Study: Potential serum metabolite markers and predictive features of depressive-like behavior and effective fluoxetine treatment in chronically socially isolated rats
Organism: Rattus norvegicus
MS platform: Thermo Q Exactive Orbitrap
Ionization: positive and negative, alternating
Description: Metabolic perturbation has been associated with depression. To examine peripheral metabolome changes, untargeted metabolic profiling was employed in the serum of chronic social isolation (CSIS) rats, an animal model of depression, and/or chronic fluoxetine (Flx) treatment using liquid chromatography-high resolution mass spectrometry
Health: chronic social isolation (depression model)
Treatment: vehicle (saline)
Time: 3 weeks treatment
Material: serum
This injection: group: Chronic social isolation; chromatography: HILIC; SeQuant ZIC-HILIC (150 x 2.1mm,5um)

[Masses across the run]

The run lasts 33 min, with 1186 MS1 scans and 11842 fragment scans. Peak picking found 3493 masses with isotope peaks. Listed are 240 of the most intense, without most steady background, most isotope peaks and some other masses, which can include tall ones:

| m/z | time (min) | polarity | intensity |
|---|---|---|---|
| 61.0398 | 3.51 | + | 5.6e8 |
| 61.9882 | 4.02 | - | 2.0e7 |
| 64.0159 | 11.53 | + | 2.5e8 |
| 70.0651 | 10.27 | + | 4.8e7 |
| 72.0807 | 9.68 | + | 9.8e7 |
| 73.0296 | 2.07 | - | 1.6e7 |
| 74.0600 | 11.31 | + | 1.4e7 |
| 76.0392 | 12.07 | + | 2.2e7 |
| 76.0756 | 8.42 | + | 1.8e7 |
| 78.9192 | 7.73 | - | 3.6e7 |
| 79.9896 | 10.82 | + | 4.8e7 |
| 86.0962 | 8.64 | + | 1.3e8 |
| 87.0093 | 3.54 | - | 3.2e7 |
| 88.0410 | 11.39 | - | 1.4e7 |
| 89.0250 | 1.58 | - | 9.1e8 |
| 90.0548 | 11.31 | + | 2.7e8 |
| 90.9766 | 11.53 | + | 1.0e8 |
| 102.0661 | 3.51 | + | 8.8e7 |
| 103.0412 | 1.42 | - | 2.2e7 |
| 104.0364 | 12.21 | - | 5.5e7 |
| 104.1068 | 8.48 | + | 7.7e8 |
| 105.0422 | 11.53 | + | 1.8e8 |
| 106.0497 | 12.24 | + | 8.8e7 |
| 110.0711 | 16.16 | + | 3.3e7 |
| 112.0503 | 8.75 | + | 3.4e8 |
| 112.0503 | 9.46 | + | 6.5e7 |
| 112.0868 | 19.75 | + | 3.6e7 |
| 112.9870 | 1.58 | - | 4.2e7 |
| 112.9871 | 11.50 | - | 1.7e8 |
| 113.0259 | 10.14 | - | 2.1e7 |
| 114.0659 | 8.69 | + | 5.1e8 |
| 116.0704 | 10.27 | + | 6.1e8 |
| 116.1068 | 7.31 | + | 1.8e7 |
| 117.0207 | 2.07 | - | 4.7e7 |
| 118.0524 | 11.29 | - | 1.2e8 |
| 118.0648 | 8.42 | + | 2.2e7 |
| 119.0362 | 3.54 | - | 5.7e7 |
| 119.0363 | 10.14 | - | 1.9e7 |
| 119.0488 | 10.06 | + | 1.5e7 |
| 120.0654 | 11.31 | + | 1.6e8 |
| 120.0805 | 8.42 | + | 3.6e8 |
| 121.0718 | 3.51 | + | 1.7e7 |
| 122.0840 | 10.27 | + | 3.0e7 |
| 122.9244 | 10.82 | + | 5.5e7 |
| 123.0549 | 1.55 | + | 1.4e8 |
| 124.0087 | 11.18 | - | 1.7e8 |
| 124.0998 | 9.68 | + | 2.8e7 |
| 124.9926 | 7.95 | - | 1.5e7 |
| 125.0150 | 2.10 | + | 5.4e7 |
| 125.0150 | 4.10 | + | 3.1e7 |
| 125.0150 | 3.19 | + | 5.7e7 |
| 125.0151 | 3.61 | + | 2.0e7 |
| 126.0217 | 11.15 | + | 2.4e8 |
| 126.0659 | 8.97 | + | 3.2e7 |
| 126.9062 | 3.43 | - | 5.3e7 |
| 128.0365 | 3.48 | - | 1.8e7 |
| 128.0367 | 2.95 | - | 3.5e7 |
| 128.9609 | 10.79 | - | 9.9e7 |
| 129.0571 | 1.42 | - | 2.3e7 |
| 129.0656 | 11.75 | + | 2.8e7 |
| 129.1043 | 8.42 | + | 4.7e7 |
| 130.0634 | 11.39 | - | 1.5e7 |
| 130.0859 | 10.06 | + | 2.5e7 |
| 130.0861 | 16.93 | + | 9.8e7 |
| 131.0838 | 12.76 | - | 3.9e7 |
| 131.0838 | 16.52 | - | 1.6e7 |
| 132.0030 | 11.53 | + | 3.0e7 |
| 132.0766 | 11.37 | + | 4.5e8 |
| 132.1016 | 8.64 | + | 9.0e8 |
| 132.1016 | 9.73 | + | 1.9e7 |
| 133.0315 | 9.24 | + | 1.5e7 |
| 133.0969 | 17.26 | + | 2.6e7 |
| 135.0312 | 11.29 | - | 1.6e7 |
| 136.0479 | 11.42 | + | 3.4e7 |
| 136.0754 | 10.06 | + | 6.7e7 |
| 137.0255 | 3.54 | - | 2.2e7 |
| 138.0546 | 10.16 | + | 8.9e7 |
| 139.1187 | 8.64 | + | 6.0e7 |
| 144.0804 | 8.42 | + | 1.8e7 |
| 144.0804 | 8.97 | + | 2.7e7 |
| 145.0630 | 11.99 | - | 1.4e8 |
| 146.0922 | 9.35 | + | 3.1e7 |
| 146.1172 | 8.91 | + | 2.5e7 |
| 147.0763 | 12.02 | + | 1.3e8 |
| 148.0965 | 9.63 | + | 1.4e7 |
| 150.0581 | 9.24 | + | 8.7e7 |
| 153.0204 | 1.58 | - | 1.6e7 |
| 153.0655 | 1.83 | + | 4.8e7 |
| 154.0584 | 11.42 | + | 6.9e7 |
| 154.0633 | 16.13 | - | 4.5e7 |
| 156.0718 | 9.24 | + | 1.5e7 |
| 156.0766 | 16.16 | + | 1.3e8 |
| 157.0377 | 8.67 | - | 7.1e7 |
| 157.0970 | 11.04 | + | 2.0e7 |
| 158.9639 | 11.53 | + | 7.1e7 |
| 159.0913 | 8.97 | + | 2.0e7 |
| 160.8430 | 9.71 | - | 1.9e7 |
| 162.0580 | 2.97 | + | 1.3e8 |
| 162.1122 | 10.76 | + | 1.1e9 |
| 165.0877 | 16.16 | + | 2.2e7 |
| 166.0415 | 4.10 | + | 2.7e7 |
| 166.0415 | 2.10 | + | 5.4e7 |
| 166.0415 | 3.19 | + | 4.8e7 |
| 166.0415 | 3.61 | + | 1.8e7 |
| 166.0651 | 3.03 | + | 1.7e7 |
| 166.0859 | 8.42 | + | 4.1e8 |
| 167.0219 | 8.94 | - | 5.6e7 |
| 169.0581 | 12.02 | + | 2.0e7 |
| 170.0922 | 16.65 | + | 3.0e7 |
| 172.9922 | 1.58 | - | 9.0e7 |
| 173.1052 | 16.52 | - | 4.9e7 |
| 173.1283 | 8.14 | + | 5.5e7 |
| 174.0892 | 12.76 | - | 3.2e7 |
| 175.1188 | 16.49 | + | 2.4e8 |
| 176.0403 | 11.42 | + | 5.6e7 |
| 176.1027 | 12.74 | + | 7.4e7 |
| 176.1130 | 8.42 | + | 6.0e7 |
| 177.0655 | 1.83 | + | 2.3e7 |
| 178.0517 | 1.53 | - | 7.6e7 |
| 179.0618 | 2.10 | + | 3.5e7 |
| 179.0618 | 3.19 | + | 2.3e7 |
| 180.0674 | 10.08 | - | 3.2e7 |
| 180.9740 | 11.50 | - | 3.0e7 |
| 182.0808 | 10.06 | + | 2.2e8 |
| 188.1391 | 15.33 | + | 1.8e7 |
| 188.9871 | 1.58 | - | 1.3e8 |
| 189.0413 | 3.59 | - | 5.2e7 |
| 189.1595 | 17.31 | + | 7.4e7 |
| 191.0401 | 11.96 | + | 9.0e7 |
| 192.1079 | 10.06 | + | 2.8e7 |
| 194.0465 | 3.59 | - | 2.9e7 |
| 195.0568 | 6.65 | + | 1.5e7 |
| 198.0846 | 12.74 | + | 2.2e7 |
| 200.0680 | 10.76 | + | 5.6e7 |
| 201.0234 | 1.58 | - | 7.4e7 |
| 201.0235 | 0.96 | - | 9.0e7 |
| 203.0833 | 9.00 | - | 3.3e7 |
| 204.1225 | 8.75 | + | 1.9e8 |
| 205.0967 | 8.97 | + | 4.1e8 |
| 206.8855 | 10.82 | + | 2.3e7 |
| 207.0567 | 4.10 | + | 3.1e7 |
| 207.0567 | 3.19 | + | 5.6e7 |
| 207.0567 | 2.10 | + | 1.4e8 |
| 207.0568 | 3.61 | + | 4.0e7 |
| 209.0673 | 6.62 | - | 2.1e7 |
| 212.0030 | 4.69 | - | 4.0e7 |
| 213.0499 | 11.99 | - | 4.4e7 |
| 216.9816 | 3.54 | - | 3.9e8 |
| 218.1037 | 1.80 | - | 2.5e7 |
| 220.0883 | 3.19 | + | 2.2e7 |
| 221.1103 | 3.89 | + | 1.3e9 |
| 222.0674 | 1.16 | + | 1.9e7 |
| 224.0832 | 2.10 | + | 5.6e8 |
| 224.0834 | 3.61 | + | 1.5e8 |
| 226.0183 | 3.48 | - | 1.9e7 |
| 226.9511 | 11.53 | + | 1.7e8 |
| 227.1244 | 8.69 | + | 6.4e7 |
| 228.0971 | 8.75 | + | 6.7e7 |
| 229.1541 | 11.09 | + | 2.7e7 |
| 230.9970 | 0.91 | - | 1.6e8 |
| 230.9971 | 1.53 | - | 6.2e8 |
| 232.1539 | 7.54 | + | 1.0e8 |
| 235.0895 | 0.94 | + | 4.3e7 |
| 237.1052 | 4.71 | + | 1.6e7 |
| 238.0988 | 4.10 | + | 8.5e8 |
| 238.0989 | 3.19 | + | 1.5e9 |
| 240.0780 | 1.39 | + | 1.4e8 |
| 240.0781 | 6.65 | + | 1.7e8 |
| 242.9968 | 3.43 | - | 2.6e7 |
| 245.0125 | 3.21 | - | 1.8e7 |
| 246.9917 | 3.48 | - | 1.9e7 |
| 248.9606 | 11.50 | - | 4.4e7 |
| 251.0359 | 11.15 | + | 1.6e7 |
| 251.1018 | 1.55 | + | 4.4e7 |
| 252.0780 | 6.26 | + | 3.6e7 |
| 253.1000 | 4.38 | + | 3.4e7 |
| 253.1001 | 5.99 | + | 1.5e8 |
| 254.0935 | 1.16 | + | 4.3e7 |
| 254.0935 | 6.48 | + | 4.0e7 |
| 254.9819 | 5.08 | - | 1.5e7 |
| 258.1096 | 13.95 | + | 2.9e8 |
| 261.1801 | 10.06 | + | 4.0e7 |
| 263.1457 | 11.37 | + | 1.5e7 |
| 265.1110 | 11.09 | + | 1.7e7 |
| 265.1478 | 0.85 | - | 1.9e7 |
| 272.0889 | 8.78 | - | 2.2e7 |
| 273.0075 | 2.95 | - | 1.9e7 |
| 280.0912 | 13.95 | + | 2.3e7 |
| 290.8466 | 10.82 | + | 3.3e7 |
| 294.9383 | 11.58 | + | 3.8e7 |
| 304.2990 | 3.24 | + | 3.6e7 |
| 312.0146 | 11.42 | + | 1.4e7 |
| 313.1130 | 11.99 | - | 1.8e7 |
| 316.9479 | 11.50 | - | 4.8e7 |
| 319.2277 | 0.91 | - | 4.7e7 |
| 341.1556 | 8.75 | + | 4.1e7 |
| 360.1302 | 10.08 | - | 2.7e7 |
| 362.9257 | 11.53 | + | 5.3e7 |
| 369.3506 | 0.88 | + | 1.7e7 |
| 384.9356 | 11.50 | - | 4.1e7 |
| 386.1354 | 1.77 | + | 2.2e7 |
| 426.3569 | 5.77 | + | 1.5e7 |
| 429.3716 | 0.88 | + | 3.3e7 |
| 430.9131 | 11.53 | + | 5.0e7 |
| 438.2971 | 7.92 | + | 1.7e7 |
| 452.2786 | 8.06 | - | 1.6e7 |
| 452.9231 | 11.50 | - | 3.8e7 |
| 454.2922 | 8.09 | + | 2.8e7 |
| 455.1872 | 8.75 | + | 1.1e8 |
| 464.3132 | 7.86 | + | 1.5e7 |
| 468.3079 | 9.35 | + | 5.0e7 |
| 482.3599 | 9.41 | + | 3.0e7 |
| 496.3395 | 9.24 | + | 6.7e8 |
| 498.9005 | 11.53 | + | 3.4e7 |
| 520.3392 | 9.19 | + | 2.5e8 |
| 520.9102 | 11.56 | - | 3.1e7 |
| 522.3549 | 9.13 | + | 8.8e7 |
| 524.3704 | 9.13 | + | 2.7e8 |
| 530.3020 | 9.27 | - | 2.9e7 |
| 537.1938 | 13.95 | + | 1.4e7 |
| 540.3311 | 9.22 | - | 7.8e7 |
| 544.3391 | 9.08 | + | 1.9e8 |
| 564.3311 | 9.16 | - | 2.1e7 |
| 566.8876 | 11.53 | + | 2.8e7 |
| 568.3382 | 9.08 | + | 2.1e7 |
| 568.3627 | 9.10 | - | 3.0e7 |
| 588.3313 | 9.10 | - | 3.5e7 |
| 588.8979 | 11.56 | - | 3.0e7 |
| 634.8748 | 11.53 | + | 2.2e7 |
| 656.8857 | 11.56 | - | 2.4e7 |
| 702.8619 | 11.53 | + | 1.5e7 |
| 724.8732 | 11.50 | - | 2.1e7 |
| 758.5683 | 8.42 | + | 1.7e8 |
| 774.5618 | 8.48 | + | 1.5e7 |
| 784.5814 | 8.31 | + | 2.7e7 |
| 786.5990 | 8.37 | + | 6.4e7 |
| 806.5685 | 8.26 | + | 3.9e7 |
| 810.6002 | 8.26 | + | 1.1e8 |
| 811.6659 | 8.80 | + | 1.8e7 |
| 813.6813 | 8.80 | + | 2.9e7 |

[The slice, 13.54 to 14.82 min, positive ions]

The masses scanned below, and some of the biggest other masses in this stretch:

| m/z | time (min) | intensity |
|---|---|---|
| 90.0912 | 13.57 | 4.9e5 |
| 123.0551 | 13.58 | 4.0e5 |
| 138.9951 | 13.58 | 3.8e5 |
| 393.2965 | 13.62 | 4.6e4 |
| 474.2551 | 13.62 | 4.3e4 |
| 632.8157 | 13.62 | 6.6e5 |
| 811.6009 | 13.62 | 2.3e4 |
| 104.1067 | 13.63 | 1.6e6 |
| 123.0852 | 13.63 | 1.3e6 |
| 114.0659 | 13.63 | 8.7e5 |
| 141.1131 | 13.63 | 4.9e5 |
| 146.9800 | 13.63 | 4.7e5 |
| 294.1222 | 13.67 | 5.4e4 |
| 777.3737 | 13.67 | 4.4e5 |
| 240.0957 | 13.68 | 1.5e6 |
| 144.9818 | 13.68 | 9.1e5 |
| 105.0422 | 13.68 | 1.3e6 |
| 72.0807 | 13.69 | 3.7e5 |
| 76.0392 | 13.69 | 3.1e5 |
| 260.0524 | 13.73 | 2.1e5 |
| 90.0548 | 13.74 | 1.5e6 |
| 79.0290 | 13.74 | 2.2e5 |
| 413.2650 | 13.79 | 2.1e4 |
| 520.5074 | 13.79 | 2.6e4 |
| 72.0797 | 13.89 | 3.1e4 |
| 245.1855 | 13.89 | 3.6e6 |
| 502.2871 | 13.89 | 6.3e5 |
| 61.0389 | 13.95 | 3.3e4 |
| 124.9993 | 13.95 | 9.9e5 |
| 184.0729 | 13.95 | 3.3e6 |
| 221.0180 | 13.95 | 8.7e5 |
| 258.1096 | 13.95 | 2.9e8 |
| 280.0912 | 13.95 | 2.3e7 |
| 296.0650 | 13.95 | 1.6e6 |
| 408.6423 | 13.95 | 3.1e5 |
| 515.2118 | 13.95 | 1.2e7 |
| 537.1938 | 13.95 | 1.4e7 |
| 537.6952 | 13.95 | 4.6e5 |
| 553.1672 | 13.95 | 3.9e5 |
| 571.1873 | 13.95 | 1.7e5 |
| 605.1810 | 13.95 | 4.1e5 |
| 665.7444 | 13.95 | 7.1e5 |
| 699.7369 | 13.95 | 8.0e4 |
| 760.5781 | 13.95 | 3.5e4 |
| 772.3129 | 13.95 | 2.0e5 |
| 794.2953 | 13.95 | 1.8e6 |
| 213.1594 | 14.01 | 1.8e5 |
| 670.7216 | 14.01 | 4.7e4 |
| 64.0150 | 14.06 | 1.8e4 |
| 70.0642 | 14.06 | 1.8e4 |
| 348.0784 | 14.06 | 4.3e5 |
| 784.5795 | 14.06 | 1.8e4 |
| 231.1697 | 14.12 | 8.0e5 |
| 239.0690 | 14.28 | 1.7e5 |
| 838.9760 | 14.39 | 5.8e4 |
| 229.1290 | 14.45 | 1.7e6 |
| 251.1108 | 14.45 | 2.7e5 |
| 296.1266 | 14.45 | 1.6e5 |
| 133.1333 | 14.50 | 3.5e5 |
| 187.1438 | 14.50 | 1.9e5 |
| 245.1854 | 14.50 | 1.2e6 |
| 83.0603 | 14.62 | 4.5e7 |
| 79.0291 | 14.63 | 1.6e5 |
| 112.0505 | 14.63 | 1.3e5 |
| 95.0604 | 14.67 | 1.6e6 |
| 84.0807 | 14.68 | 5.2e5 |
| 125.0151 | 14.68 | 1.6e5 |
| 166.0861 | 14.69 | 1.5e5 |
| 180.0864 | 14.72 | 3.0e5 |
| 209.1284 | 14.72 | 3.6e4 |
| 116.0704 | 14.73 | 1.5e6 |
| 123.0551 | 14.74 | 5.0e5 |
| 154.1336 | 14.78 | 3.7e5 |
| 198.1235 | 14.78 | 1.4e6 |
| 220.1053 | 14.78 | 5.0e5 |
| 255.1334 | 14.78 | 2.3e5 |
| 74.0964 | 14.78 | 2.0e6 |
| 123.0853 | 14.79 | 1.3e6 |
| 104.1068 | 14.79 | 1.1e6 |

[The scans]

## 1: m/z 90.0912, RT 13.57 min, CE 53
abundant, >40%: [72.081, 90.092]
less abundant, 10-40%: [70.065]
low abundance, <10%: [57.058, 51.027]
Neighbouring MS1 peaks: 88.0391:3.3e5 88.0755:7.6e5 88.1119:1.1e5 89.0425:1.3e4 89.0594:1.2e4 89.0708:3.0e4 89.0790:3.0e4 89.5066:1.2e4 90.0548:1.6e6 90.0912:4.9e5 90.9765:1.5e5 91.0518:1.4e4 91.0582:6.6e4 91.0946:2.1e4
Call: Tentatively Dimethylethanolamine, CN(C)CCO (C4H11NO, [M+H]+). Likely class: Organonitrogen compounds. The spectrum may be mixed.
Structure candidates for C4H11NO [M+H]+, most likely first: Dimethylethanolamine, CN(C)CCO: 0.58; something else: 0.42
Fragment ions: 72.081 C4H10N+ (H2O lost); 90.092 precursor

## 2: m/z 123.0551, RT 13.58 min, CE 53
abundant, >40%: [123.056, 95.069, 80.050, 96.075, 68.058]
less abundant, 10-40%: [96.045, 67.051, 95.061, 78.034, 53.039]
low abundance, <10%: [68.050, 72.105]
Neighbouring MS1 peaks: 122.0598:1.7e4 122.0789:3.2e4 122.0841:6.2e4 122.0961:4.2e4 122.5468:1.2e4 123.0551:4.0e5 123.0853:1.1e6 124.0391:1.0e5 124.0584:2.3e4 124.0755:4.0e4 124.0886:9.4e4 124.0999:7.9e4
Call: Ion formula C6H7N2O+; adduct and structure open. The spectrum may be mixed.

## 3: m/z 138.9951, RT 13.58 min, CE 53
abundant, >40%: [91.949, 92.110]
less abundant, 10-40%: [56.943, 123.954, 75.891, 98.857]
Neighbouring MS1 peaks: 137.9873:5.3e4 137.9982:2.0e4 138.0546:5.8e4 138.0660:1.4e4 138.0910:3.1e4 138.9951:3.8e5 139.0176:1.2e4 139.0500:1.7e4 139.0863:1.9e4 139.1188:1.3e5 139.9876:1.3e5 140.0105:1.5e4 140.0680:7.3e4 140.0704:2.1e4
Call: Likely inorganic or metal-containing ion.

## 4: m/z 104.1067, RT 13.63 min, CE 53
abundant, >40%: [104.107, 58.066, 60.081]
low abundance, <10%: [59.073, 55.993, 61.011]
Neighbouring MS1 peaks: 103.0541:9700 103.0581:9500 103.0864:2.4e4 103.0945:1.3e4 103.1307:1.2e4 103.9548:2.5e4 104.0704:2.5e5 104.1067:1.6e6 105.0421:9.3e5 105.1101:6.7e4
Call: Tentatively Choline, C[N+](C)(C)CCO (C5H14NO, [M]+). Likely class: Organonitrogen compounds.
Structure candidates for C5H14NO [M]+, most likely first: Choline, C[N+](C)(C)CCO: 0.59; something else: 0.41
Fragment ions: 58.066 C3H8N+ (C2H6O lost); 60.081 C3H10N+ (C2H4O lost); 104.107 precursor

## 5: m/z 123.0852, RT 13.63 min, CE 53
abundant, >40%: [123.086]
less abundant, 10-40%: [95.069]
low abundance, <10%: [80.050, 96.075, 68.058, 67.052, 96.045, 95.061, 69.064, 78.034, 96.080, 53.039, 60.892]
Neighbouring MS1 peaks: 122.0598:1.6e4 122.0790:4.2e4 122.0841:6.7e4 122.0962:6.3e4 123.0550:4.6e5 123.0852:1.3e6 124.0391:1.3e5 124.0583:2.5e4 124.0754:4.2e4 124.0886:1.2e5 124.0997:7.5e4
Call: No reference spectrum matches. Formula: undetermined. Neutral losses: HCN to 96.075.

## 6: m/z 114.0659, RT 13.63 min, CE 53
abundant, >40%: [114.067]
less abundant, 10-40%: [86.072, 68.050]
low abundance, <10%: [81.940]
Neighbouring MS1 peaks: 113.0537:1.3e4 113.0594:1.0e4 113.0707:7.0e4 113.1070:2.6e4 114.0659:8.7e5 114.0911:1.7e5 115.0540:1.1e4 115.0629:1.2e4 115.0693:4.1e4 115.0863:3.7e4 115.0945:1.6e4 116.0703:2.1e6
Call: Likely formula C4H7N3O ([M+H]+, ion C4H8N3O+).

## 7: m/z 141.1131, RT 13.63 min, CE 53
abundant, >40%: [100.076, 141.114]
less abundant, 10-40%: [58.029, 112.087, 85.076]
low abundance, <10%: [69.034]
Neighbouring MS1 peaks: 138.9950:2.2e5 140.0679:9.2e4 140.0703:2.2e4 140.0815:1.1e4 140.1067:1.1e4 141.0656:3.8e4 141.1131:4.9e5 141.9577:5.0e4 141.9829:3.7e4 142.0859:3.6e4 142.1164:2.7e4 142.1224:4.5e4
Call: Ion formula C6H13N4+; adduct and structure open. Some main peaks are unassigned, so the spectrum may be mixed.

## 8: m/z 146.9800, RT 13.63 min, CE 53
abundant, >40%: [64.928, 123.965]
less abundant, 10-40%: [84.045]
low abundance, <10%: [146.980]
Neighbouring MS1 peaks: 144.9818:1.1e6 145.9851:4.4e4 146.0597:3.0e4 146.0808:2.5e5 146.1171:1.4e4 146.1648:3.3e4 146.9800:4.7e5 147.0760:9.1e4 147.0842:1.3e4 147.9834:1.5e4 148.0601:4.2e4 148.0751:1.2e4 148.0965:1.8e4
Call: Likely inorganic or metal-containing ion. A better scan would help confirm this.

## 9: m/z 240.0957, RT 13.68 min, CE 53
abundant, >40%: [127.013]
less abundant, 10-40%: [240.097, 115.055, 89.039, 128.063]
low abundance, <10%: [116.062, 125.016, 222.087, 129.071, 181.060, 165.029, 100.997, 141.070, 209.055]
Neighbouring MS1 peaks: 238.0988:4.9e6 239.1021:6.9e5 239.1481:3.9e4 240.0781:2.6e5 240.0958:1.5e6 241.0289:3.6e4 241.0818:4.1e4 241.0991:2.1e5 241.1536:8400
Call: Ion formula C13H17ClNO+; adduct and structure open. The selected precursor is its M+2 isotope peak.

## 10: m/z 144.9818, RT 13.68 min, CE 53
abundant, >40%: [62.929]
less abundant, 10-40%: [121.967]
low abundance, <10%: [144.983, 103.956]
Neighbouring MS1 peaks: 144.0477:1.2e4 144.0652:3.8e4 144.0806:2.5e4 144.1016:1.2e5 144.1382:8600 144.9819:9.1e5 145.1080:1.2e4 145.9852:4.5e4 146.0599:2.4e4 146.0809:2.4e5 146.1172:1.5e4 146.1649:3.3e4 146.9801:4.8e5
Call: Likely inorganic or metal-containing ion.

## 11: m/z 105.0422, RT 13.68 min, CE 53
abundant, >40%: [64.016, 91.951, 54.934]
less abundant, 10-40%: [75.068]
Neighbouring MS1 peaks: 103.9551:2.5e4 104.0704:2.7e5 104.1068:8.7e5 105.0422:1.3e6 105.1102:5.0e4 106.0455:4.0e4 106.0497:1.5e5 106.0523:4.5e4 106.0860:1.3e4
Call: Ion formula C4H6N2Na+; adduct and structure open. This ion alone may not settle the call.

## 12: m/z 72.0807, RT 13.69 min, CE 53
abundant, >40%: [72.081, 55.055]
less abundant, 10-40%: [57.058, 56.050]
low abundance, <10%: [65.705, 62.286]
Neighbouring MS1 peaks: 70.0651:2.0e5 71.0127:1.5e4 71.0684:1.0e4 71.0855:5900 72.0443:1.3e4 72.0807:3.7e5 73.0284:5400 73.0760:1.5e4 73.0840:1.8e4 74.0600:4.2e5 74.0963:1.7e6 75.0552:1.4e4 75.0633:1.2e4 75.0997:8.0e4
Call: Likely formula C4H9N ([M+H]+, ion C4H10N+).
Fragment ions: 55.055 C4H7+ (NH3 lost); 56.050 C3H6N+ (CH4 lost); 72.081 precursor

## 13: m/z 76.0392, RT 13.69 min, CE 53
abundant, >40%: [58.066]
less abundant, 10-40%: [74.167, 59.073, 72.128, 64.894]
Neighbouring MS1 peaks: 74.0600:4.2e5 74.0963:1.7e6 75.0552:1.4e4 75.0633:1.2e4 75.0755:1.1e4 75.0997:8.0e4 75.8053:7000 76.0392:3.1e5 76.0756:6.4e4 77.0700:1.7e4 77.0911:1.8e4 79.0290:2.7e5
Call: Ion formula C2H6NO2+; adduct and structure open. Some main peaks are unassigned, so the spectrum may be mixed.

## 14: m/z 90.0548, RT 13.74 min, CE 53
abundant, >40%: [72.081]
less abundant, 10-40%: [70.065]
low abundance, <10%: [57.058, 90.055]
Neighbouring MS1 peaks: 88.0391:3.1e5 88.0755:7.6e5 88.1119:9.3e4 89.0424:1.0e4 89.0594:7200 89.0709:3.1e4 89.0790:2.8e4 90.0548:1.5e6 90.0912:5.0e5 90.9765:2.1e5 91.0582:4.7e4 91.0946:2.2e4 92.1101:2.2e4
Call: Ion formula C3H8NO2+; adduct and structure open. Some main peaks are unassigned, so the spectrum may be mixed.

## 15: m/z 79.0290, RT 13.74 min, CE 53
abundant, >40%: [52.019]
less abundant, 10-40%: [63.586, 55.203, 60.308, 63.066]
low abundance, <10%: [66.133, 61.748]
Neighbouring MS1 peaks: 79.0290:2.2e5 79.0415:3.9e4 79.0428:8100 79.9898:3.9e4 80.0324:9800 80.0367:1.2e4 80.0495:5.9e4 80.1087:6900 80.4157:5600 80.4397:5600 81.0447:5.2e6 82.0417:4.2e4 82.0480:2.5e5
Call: Ion formula C4H3N2+; adduct and structure open. A better scan would help confirm this.
Structure candidates for C4H2N2 [M+H]+, most likely first: fumaronitrile, N#CC=CC#N: 0.10; something else: 0.90
Fragment ions: 52.019 C3H2N+ (HCN lost)

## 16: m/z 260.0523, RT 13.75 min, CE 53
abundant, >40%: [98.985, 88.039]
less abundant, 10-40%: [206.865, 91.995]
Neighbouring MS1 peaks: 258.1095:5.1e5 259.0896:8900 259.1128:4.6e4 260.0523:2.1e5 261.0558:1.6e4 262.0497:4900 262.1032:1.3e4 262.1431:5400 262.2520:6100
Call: Tentatively glycero-3-phosphoserine, NC(COP(=O)(O)OCC(O)CO)C(=O)O (C6H14NO8P, [M+H]+). Likely class: Glycerophospholipids.
Structure candidates for C6H14NO8P [M+H]+, most likely first: glycero-3-phosphoserine, NC(COP(=O)(O)OCC(O)CO)C(=O)O: 0.69; NC(COP(=O)(O)OC(CO)CO)C(=O)O: 0.07; something else: 0.24
Fragment ions: 88.039 C3H6NO2+; 98.985 H4O4P+

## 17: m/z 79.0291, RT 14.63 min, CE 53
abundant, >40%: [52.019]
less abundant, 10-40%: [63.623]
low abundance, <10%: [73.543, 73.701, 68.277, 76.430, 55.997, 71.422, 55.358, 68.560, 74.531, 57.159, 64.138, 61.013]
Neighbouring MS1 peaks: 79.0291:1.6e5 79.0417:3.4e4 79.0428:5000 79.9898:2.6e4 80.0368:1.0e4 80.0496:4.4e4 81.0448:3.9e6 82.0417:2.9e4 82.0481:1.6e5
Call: Likely formula C4H2N2 ([M+H]+, ion C4H3N2+). A better scan would help confirm this.
Structure candidates for C4H2N2 [M+H]+, most likely first: fumaronitrile, N#CC=CC#N: 0.38; 2-methylidenepropanedinitrile, C=C(C#N)C#N: 0.05; something else: 0.57
Fragment ions: 52.019 C3H2N+ (HCN lost)

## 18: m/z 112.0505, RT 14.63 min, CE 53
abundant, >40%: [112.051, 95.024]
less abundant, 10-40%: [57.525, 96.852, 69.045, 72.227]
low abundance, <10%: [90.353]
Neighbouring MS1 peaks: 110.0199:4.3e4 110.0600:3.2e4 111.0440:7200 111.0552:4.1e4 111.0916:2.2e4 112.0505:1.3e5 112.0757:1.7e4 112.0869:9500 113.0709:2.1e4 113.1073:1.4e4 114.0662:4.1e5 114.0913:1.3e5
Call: Likely formula C4H5N3O ([M+H]+, ion C4H6N3O+).
Structure candidates for C4H5N3O [M+H]+, most likely first: Cytosine, N=c1ccnc(O)[nH]1: 0.26; 4-methanimidoyl-1,3-dihydroimidazol-2-one, N=Cc1c[nH]c(=O)[nH]1: 0.03; something else: 0.71
Fragment ions: 69.045 C3H5N2+ (HNCO lost); 95.024 C4H3N2O+ (NH3 lost); 112.051 precursor

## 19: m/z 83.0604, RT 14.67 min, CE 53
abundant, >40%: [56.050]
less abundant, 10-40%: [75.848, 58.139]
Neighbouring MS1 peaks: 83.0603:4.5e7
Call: Likely formula C4H6N2 ([M+H]+, ion C4H7N2+). A better scan would help confirm this.
Structure candidates for C4H6N2 [M+H]+, most likely first: Fomepizole, Cc1cn[nH]c1: 0.34; 4-methylimidazole, Cc1cnc[nH]1: 0.06; something else: 0.60
Fragment ions: 56.050 C3H6N+ (HCN lost)

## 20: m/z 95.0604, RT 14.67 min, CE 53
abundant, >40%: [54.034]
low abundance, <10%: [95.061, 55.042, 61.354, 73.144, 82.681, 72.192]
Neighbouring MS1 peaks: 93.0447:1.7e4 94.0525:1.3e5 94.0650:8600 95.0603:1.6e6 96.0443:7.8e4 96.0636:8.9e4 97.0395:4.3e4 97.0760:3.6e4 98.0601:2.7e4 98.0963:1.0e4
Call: Ion formula C5H7N2+; adduct and structure open. May be an in-source fragment.
Fragment ions: 54.034 C3H4N+ (C2H3N lost); 95.061 precursor

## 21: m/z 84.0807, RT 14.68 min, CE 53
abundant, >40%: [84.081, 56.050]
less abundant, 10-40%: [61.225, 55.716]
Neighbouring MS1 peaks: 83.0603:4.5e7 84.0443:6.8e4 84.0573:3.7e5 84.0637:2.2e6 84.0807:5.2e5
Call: Likely formula C5H9N ([M+H]+, ion C5H10N+). A better scan would help confirm this. The spectrum may be mixed.
Structure candidates for C5H9N [M+H]+, most likely first: Pentanenitrile, CCCCC#N: 0.29; 2-Methylbutyronitrile, CCC(C)C#N: 0.05; 1-methyl-1-azaspiro[2.2]pentane, CN1CC12CC2: 0.04; something else: 0.62
Fragment ions: 56.050 C3H6N+ (C2H4 lost); 84.081 precursor

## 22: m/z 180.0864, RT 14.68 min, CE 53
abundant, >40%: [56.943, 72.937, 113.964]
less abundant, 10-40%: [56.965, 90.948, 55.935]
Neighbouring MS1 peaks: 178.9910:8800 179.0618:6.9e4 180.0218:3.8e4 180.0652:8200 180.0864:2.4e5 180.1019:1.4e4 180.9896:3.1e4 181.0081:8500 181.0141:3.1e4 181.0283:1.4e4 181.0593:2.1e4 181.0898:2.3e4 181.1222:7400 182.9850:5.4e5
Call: Likely inorganic or metal-containing ion.

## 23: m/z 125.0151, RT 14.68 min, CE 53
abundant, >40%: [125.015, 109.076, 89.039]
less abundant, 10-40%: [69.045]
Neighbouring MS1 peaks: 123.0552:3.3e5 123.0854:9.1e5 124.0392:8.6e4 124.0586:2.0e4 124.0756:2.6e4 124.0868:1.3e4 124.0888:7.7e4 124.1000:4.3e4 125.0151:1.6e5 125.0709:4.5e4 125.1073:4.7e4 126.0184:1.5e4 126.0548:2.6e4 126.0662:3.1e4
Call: Ion formula C7H6Cl+; adduct and structure open. A better scan would help confirm this.

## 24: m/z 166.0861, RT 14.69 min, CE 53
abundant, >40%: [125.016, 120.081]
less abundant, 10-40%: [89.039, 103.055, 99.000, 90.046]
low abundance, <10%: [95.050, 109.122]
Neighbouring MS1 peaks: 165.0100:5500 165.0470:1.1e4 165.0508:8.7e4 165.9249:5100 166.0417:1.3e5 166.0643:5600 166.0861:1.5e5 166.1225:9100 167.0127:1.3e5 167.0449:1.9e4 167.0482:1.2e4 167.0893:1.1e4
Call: Ion formula C9H12NO2+; adduct and structure open. Some main peaks are unassigned, so the spectrum may be mixed. The spectrum may be mixed.

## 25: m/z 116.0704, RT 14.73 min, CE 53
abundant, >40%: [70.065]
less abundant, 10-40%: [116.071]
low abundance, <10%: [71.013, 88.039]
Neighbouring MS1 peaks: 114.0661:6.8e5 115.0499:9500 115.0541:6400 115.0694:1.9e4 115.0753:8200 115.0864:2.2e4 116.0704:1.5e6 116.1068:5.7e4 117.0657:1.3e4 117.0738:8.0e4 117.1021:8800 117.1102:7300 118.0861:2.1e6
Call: Likely formula C5H9NO2 ([M+H]+, ion C5H10NO2+). Likely class: Carboxylic acids and derivatives.
Structure candidates for C5H9NO2 [M+H]+, most likely first: Proline, O=C(O)C1CCCN1: 0.34; something else: 0.66
Fragment ions: 70.065 C4H8N+ (CH2O2 lost); 116.071 precursor

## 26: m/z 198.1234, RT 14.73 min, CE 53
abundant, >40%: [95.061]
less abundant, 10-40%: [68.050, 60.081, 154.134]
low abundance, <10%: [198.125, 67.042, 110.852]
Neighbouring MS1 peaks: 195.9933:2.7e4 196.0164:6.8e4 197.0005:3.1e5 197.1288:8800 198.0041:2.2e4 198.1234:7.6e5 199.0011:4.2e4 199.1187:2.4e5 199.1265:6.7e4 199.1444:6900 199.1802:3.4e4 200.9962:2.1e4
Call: Likely Hercynine, C[N+](C)(C)C(Cc1cnc[nH]1)C(=O)[O-] (C9H15N3O2, [M+H]+). Likely class: Carboxylic acids and derivatives.
Structure candidates for C9H15N3O2 [M+H]+, most likely first: Hercynine, C[N+](C)(C)C(Cc1cnc[nH]1)C(=O)[O-]: 0.70; something else: 0.30
Fragment ions: 60.081 C3H10N+ protonated trimethylamine; 68.050 C4H6N+; 95.061 C5H7N2+; 154.134 C8H16N3+ (CO2 lost); 198.125 precursor

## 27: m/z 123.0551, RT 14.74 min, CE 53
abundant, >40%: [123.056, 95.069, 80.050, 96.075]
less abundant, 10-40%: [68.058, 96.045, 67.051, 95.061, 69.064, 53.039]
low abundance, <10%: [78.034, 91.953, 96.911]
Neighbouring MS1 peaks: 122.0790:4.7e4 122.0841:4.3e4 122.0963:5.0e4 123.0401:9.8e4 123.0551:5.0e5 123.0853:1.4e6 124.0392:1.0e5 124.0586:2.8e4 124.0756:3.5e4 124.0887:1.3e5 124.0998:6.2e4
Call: Ion formula C6H7N2O+; adduct and structure open. The spectrum may be mixed.

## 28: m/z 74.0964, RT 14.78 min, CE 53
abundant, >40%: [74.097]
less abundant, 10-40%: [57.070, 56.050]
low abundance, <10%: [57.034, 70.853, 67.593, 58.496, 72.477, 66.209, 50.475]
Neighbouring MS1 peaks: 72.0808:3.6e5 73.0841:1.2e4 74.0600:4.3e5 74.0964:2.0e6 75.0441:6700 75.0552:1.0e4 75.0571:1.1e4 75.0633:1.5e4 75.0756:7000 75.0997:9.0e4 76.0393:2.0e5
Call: Ion formula C4H12N+; adduct and structure open.

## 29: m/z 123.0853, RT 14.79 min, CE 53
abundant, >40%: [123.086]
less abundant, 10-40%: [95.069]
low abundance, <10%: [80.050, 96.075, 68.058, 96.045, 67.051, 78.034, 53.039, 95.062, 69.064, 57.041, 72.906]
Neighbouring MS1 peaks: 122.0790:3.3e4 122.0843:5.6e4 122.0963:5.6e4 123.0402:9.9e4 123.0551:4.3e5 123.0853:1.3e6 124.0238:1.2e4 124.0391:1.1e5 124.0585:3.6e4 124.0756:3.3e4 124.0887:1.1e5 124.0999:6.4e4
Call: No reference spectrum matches. Formula: undetermined. Neutral losses: HCN to 96.075.

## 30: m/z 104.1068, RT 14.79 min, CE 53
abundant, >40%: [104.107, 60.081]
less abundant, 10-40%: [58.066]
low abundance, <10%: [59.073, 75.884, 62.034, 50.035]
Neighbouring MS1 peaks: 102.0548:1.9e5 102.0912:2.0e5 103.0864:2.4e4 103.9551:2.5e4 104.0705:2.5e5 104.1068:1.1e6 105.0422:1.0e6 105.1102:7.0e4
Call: Tentatively Choline, C[N+](C)(C)CCO (C5H14NO, [M]+). Likely class: Organonitrogen compounds.
Structure candidates for C5H14NO [M]+, most likely first: Choline, C[N+](C)(C)CCO: 0.59; something else: 0.41
Fragment ions: 58.066 C3H8N+ (C2H6O lost); 60.081 C3H10N+ (C2H4O lost); 104.107 precursor

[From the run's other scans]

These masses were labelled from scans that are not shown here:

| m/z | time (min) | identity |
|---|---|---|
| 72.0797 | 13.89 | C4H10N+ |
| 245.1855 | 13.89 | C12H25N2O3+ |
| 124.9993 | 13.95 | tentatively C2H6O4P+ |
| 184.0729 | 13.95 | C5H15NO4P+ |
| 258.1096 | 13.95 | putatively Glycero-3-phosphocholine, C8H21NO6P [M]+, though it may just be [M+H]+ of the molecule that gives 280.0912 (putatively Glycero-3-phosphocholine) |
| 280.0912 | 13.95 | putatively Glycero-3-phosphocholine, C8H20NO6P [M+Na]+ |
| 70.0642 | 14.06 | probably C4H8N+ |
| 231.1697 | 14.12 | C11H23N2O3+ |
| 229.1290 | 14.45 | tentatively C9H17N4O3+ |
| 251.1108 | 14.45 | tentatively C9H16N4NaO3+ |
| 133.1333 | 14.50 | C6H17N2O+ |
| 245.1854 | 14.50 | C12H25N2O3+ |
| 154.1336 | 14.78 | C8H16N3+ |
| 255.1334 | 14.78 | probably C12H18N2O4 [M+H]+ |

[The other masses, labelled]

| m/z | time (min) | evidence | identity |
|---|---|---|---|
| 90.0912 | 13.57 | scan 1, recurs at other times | tentatively Dimethylethanolamine, C4H11NO [M+H]+ (the spectrum may be mixed) (perhaps background, or a peak's tail) |
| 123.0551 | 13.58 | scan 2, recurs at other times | probably C6H7N2O+ (the spectrum may be mixed) (perhaps background, or a peak's tail) |
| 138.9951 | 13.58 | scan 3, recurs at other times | probably an inorganic or metal-containing ion (perhaps background, or a peak's tail) |
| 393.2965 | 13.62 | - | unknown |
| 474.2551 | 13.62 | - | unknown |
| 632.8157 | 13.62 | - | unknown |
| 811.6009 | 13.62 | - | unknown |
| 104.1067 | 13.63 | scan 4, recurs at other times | tentatively Choline, C5H14NO [M]+ (perhaps background, or a peak's tail) |
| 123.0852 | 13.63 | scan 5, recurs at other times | unknown (perhaps background, or a peak's tail) |
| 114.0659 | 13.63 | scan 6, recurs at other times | probably C4H7N3O [M+H]+ (perhaps background, or a peak's tail) |
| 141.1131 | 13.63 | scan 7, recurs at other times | probably C6H13N4+ (the spectrum may be mixed) (perhaps background, or a peak's tail) |
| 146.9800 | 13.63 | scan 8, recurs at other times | probably an inorganic or metal-containing ion (perhaps background, or a peak's tail) |
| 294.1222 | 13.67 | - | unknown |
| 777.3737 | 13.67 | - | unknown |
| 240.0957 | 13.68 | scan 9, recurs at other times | perhaps an isotope peak of C13H17ClNO+ (perhaps background, or a peak's tail) |
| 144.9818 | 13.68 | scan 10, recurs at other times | probably an inorganic or metal-containing ion (perhaps background, or a peak's tail) |
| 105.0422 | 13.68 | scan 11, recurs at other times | probably C4H6N2Na+ (perhaps background, or a peak's tail) |
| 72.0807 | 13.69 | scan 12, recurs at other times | probably C4H9N [M+H]+ (perhaps background, or a peak's tail) |
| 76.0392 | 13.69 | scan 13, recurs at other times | probably C2H6NO2+ (the spectrum may be mixed) (perhaps background, or a peak's tail) |
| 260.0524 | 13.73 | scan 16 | tentatively glycero-3-phosphoserine, C6H14NO8P [M+H]+ |
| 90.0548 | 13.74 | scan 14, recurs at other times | probably C3H8NO2+ (the spectrum may be mixed) (perhaps background, or a peak's tail) |
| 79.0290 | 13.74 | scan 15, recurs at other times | probably C4H3N2+ (perhaps background, or a peak's tail) |
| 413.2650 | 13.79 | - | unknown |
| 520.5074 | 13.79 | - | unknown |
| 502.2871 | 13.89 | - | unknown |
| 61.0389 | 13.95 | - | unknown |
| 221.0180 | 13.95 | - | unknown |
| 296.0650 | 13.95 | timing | probably [M+K]+ of the molecule that gives 280.0912 (putatively Glycero-3-phosphocholine) |
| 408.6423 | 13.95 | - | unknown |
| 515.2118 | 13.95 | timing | probably [2M+H]+ of the molecule that gives 280.0912 (putatively Glycero-3-phosphocholine) |
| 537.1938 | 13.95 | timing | probably [2M+Na]+ of the molecule that gives 280.0912 (putatively Glycero-3-phosphocholine) |
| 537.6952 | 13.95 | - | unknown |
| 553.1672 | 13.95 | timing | probably [2M+K]+ of the molecule that gives 280.0912 (putatively Glycero-3-phosphocholine) |
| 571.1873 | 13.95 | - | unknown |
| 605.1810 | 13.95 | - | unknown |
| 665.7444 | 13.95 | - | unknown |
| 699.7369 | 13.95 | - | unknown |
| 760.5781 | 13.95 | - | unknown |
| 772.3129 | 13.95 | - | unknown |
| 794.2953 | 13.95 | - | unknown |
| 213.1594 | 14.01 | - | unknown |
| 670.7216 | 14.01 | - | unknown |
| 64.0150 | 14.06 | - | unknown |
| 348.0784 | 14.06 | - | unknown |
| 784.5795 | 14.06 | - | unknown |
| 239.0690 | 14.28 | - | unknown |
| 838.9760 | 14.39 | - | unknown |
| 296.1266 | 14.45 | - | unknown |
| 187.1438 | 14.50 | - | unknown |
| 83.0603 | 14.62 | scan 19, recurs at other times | probably C4H6N2 [M+H]+ (perhaps background, or a peak's tail) |
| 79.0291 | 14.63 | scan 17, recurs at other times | probably C4H2N2 [M+H]+ (perhaps background, or a peak's tail) |
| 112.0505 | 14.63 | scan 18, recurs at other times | probably C4H5N3O [M+H]+ (perhaps background, or a peak's tail) |
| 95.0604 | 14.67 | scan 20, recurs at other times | C5H7N2+ (perhaps background, or a peak's tail) |
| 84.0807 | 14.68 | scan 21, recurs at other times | probably C5H9N [M+H]+ (the spectrum may be mixed) (perhaps background, or a peak's tail) |
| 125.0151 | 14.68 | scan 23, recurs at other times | probably C7H6Cl+ (perhaps background, or a peak's tail) |
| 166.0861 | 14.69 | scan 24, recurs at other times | probably C9H12NO2+ (the spectrum may be mixed) (perhaps background, or a peak's tail) |
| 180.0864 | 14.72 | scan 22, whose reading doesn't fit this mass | unknown |
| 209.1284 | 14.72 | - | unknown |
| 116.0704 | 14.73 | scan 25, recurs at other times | probably C5H9NO2 [M+H]+ (perhaps background, or a peak's tail) |
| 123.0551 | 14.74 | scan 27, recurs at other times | probably C6H7N2O+ (the spectrum may be mixed) (perhaps background, or a peak's tail) |
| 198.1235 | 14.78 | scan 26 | likely Hercynine, C9H15N3O2 [M+H]+ |
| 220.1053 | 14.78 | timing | probably [M+Na]+ of the molecule that gives 198.1235 (likely Hercynine) |
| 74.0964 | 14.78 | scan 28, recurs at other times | probably C4H12N+ (perhaps background, or a peak's tail) |
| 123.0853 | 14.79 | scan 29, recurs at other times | unknown (perhaps background, or a peak's tail) |
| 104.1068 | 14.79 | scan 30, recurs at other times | tentatively Choline, C5H14NO [M]+ (perhaps background, or a peak's tail) |

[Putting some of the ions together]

- At 13.95 min, 5 masses probably come from one molecule, putatively Glycero-3-phosphocholine (C8H20NO6P): 280.0912 [M+Na]+, 296.0650 [M+K]+, 515.2118 [2M+H]+, 537.1938 [2M+Na]+ and 553.1672 [2M+K]+.
- At 14.78 min, 2 masses probably come from one molecule, likely Hercynine (C9H15N3O2): 198.1235 [M+H]+ and 220.1053 [M+Na]+.